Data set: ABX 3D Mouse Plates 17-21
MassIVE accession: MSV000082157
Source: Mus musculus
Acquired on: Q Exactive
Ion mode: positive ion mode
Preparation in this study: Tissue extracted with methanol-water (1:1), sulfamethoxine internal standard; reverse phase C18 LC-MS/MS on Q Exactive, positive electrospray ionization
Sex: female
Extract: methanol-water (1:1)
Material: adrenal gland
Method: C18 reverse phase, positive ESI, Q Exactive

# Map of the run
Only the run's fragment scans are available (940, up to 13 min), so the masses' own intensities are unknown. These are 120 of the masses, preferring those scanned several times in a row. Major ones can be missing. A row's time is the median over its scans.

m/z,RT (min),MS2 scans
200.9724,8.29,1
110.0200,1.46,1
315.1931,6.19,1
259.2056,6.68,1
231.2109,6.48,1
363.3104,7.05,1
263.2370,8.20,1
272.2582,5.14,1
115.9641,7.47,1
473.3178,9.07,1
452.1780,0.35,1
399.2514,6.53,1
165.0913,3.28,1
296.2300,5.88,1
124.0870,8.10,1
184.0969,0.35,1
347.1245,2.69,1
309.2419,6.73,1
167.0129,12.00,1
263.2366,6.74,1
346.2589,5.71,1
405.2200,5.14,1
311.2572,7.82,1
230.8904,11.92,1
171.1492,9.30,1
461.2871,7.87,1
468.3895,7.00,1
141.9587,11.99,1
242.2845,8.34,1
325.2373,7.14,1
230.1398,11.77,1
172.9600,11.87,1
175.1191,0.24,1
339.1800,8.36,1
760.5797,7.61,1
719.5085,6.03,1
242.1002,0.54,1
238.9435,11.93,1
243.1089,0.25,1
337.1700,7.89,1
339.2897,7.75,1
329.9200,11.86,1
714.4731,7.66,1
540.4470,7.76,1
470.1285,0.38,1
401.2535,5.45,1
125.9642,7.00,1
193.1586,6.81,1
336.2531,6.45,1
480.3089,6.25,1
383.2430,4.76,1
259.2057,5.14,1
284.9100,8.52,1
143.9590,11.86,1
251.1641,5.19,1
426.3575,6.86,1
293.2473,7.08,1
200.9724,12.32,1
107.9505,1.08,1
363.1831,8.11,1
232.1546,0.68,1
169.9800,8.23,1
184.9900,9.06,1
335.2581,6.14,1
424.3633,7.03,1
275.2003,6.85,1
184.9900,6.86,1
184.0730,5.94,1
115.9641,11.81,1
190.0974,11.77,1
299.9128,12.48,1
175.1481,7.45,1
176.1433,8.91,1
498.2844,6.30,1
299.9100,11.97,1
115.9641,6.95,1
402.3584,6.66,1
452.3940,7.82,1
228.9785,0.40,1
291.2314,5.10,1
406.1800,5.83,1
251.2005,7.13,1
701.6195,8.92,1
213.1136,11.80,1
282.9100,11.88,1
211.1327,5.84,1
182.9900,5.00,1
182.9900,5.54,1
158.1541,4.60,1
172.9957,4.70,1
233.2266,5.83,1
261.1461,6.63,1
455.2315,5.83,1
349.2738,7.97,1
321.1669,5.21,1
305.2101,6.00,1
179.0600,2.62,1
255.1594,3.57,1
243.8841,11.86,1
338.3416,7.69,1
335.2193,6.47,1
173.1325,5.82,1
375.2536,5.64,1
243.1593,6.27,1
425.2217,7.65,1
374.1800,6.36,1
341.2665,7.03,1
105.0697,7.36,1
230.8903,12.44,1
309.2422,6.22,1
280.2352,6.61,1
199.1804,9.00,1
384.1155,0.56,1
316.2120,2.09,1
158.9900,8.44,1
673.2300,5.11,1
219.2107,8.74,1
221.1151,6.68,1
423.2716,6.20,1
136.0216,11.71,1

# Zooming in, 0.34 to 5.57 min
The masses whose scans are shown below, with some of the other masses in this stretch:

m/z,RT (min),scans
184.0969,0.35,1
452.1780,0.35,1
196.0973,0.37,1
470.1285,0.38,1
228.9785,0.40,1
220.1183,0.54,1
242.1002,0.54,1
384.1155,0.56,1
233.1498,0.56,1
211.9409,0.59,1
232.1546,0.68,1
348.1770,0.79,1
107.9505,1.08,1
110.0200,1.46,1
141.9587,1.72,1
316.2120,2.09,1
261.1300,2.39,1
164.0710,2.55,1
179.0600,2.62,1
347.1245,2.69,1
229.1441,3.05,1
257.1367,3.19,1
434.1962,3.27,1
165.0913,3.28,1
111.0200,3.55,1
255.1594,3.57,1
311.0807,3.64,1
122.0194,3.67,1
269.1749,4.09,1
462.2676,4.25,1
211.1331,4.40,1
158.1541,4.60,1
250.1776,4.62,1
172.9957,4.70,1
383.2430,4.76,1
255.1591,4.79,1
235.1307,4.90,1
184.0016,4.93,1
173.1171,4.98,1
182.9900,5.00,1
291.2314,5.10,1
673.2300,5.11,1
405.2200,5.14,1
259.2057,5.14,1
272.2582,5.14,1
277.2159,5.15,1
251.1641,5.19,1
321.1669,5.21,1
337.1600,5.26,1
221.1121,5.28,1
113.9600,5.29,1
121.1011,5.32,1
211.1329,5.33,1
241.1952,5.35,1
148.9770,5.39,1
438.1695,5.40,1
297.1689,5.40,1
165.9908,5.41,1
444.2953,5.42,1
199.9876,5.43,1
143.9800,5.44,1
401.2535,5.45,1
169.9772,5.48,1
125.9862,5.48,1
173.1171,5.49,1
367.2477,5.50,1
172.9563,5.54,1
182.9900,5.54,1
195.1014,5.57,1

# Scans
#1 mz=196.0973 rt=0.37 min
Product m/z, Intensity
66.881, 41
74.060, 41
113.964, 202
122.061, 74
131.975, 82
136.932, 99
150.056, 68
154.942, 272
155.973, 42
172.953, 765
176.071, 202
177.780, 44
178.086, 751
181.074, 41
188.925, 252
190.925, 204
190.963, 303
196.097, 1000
The ion is C10H14NO3+. A better scan would help confirm this.

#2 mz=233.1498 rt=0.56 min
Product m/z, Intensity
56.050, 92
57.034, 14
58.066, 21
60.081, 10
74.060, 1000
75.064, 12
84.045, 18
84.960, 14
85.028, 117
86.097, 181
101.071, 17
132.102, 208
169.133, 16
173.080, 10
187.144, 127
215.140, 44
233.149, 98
C10H21N2O4+; most likely C10H20N2O4 as [M+H]+. No structure assigned.
Annotated peaks:
- 233.149: C10H21N2O4+ precursor
- 215.140: C10H19N2O3+ (loss of H2O)
- 187.144: C9H19N2O2+ (loss of CH2O2)
- 132.102: C6H14NO2+ (loss of C4H7NO2)
- 86.097: C5H12N+ (loss of C5H9NO4)
- 85.028: C4H5O2+ (loss of C6H16N2O2)
- 74.060: C3H8NO+ (loss of C7H13NO3)
- 56.050: C3H6N+ (loss of C7H15NO4)

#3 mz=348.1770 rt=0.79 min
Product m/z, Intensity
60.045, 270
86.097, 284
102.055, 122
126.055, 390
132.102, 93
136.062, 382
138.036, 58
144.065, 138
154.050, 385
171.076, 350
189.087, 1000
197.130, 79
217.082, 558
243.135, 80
C14H26N3O7+; most likely C14H25N3O7 as [M+H]+. No structure assigned.
Possible structures for C14H25N3O7 [M+H]+ (probability):
- Ser-Glu-Leu, CC(C)CC(NC(=O)C(CCC(=O)O)NC(=O)C(N)CO)C(=O)O: 0.24
- Ser-Glu-Ile, CCC(C)C(NC(=O)C(CCC(=O)O)NC(=O)C(N)CO)C(=O)O: 0.07
- not listed: 0.69
Annotated peaks:
- 243.135: C11H19N2O4+ (loss of C3H7NO3)
- 217.082: C8H13N2O5+ (loss of C6H13NO2)
- 189.087: C7H13N2O4+ (loss of C7H13NO3)
- 171.076: C7H11N2O3+ (loss of C7H15NO4)
- 154.050: C7H8NO3+ (loss of C7H18N2O4)
- 144.065: C6H10NO3+
- 132.102: C6H14NO2+
- 126.055: C6H8NO2+
- 102.055: C4H8NO2+
- 86.097: C5H12N+
- 60.045: C2H6NO+

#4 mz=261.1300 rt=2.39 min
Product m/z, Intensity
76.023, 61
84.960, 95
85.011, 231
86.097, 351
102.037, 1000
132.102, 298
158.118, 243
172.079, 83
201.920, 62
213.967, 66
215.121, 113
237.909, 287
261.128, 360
Unknown.

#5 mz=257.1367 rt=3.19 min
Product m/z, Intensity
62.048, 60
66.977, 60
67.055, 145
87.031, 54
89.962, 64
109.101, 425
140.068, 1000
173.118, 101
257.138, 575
Small ions: 173.118 C9H17O3+, 109.101 C8H13+, 67.055 C5H7+.

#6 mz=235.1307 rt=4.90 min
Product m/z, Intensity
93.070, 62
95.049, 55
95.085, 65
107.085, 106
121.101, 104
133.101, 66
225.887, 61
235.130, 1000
Best ion formula, uncertain: C12H20NaO3+. A better scan would help confirm this.
Annotated peaks:
- 235.130: C12H20NaO3+ precursor
- 133.101: C10H13+
- 121.101: C9H13+ (loss of C3H7NaO3)
- 107.085: C8H11+ (loss of C4H9NaO3)
- 95.085: C7H11+ (loss of C5H9NaO3)
- 95.049: C6H7O+ (loss of C6H13NaO2)
- 93.070: C7H9+ (loss of C5H11NaO3)

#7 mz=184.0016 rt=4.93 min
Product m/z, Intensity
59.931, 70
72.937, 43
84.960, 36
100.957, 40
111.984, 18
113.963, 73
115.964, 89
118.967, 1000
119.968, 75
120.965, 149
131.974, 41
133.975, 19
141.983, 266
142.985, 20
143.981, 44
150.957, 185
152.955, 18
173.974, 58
Likely inorganic or metal-containing ion.

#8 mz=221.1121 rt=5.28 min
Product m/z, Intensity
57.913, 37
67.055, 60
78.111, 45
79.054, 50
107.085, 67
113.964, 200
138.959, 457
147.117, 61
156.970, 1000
Small ions: 147.117 C11H15+, 107.085 C8H11+, 67.055 C5H7+.

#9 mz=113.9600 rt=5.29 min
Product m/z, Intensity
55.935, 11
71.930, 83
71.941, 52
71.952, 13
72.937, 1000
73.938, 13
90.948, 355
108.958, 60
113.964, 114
Likely inorganic or metal-containing ion.

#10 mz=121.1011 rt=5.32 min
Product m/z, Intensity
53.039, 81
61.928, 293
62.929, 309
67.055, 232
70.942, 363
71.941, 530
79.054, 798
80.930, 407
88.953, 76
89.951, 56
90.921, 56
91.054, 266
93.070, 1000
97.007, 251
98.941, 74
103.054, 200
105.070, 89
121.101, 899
The ion is C9H13+.

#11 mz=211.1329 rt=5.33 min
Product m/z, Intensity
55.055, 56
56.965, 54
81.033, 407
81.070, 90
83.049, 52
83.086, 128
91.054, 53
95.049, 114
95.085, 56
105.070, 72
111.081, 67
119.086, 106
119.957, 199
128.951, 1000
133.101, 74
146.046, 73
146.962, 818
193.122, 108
C12H19O3+; most likely C12H18O3 as [M+H]+. No structure assigned. Some main peaks are unassigned, so the spectrum may be mixed.

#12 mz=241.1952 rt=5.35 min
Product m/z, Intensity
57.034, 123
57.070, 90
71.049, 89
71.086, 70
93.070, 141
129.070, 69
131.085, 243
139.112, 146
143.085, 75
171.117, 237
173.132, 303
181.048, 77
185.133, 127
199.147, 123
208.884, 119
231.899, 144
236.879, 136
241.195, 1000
Best ion formula, uncertain: C18H25+.
Annotated peaks:
- 241.195: C18H25+ precursor
- 199.147: C15H19+ (loss of C3H6)
- 185.133: C14H17+ (loss of C4H8)
- 173.132: C13H17+ (loss of C5H8)
- 171.117: C13H15+ (loss of C5H10)
- 143.085: C11H11+ (loss of C7H14)
- 131.085: C10H11+ (loss of C8H14)
- 129.070: C10H9+ (loss of C8H16)
- 93.070: C7H9+ (loss of C11H16)
- 71.086: C5H11+ (loss of C13H14)
- 57.070: C4H9+ (loss of C14H16)

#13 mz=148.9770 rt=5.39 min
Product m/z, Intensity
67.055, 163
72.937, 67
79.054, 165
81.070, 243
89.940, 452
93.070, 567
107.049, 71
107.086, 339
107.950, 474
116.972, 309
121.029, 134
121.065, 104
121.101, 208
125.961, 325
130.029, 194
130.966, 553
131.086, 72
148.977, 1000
Probably not a sample metabolite as such: iron adduct ion, FeC2H7NO3+.

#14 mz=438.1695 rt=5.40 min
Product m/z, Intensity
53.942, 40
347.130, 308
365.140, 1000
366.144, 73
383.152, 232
Candidate ion formulas, none certain: C20H28N3O6S+, score 0.55. If right, neutral C20H27N3O6S, [M+H]+.

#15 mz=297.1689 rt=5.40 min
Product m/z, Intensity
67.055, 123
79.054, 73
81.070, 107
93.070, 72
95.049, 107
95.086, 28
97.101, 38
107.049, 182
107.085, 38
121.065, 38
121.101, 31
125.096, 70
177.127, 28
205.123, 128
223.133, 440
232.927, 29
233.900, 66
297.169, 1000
The ion is C16H25O5+. A better scan would help confirm this.
Annotated peaks:
- 297.169: C16H25O5+ precursor
- 223.133: C13H19O3+ (loss of C3H6O2)
- 205.123: C13H17O2+ (loss of C3H8O3)
- 177.127: C12H17O+ (loss of C4H8O4)
- 125.096: C8H13O+ (loss of C8H12O4)
- 121.101: C9H13+ (loss of C7H12O5)
- 121.065: C8H9O+ (loss of C8H16O4)
- 107.085: C8H11+ (loss of C8H14O5)
- 107.049: C7H7O+ (loss of C9H18O4)
- 97.101: C7H13+
- 95.086: C7H11+
- 95.049: C6H7O+
- 93.070: C7H9+
- 81.070: C6H9+
- 79.054: C6H7+
- 67.055: C5H7+

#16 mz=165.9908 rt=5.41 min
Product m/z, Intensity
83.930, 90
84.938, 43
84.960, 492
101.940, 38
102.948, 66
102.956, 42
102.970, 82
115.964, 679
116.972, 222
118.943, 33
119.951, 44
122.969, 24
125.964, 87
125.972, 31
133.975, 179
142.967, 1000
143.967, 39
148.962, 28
Likely inorganic or metal-containing ion.

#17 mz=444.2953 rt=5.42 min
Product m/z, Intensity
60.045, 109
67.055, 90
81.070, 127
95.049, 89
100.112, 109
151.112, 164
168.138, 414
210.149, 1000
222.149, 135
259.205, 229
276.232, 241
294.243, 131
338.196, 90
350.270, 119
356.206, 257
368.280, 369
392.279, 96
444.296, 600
Best ion formula, uncertain: C23H42NO7+. The call may need more than this one scan.
Annotated peaks:
- 444.296: C23H42NO7+ precursor
- 368.280: C21H38NO4+ (loss of C2H4O3)
- 356.206: C18H30NO6+ (loss of C5H12O)
- 350.270: C21H36NO3+ (loss of C2H6O4)
- 294.243: C18H32NO2+ (loss of C5H10O5)
- 276.232: C18H30NO+ (loss of C5H12O6)
- 222.149: C13H20NO2+
- 210.149: C12H20NO2+
- 168.138: C10H18NO+
- 151.112: C10H15O+
- 95.049: C6H7O+
- 81.070: C6H9+
- 67.055: C5H7+

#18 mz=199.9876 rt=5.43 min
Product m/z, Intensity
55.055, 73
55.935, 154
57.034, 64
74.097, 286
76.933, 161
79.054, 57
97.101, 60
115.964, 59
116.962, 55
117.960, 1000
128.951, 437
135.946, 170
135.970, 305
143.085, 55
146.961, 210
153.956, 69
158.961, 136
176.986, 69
Likely inorganic or metal-containing ion.

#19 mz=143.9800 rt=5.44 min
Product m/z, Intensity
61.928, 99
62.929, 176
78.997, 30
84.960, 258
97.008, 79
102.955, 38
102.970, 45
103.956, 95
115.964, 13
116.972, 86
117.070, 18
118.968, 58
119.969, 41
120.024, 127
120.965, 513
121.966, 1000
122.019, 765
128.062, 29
Likely inorganic or metal-containing ion.

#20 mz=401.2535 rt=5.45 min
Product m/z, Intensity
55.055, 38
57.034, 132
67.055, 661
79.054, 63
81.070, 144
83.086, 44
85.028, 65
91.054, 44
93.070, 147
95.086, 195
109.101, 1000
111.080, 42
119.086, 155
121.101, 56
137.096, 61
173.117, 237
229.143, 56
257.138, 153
C21H37O7+; most likely C21H36O7 as [M+H]+. No structure assigned.
Annotated peaks:
- 257.138: C13H21O5+ (loss of C8H16O2)
- 229.143: C12H21O4+ (loss of C9H16O3)
- 173.117: C9H17O3+
- 137.096: C9H13O+
- 121.101: C9H13+
- 119.086: C9H11+
- 111.080: C7H11O+
- 109.101: C8H13+
- 95.086: C7H11+
- 93.070: C7H9+
- 91.054: C7H7+
- 85.028: C4H5O2+
- 83.086: C6H11+
- 81.070: C6H9+
- 79.054: C6H7+
- 67.055: C5H7+
- 57.034: C3H5O+

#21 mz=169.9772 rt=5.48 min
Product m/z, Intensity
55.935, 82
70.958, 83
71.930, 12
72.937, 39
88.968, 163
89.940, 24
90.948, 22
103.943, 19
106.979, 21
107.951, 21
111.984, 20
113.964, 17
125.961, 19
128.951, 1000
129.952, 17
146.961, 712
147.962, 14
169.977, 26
Likely inorganic or metal-containing ion.

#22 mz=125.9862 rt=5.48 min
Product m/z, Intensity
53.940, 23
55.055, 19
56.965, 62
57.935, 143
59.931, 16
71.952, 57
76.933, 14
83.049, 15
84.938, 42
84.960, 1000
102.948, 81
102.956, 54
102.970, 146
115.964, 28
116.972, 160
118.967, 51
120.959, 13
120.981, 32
Likely inorganic or metal-containing ion.

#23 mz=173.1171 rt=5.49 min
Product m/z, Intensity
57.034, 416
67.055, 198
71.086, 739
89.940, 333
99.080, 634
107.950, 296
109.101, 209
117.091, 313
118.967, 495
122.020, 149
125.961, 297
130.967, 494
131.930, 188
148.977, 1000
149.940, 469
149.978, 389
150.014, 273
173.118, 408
Best ion formula, uncertain: C9H17O3+. A better scan would help confirm this. Some main peaks are unassigned, so the spectrum may be mixed.

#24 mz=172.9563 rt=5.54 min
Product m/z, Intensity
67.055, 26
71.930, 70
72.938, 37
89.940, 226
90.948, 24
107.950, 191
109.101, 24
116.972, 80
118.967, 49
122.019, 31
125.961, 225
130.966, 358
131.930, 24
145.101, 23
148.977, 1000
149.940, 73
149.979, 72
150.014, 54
Likely inorganic or metal-containing ion.

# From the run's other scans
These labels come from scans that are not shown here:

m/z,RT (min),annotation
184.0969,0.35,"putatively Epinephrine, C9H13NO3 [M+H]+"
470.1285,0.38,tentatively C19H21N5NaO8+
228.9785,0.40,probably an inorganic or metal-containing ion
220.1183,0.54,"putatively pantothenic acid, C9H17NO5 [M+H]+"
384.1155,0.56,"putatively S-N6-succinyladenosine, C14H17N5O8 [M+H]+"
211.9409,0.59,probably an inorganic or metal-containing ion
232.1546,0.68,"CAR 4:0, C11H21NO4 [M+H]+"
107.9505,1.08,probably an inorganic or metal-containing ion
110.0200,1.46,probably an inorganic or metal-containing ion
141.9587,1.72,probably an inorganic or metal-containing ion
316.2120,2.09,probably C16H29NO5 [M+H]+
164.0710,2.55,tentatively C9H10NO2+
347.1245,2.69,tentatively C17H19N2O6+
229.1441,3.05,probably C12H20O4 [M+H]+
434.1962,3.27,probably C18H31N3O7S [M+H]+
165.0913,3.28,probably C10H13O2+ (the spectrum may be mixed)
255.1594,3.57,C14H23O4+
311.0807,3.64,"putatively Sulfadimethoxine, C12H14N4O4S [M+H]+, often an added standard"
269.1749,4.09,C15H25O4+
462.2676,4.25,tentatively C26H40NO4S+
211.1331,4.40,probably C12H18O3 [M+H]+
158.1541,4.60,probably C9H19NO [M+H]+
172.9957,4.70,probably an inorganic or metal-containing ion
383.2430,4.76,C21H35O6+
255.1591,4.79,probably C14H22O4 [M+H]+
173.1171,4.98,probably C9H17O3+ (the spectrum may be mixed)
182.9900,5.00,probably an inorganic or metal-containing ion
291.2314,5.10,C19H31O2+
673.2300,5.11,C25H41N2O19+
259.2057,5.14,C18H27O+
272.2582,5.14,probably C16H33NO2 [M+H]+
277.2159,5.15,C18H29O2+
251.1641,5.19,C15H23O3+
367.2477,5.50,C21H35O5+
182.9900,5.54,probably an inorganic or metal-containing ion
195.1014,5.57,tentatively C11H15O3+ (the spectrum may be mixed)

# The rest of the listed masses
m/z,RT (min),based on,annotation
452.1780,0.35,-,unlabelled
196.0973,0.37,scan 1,probably C10H14NO3+
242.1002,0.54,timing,probably [M+Na]+ of the molecule that gives 220.1183 (putatively pantothenic acid)
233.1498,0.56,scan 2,probably C10H20N2O4 [M+H]+
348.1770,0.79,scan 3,probably C14H25N3O7 [M+H]+
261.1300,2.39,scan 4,unlabelled
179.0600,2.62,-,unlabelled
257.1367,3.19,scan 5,unlabelled
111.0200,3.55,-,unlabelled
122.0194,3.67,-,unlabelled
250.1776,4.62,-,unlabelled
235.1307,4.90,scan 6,tentatively C12H20NaO3+
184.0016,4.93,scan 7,probably an inorganic or metal-containing ion
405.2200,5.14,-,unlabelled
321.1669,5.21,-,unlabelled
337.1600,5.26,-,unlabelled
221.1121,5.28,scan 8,unlabelled
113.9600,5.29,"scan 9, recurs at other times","probably an inorganic or metal-containing ion (perhaps background, or a peak's tail)"
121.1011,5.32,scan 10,probably C9H13+
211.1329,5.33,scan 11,probably C12H18O3 [M+H]+ (the spectrum may be mixed)
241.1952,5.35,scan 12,tentatively C18H25+
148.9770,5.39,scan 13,probably an iron adduct ion
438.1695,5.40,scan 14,unlabelled
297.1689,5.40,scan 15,probably C16H25O5+
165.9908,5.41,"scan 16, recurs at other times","probably an inorganic or metal-containing ion (perhaps background, or a peak's tail)"
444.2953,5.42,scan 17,tentatively C23H42NO7+
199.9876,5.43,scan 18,probably an inorganic or metal-containing ion
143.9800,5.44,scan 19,probably an inorganic or metal-containing ion
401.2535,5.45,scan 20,probably C21H36O7 [M+H]+
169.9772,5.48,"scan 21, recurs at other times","probably an inorganic or metal-containing ion (perhaps background, or a peak's tail)"
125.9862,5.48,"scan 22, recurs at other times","probably an inorganic or metal-containing ion (perhaps background, or a peak's tail)"
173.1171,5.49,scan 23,tentatively C9H17O3+ (the spectrum may be mixed)
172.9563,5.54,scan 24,probably an inorganic or metal-containing ion

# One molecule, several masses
- At 0.54 min, 2 masses probably come from one molecule, putatively pantothenic acid (C9H17NO5): 220.1183 [M+H]+ and 242.1002 [M+Na]+.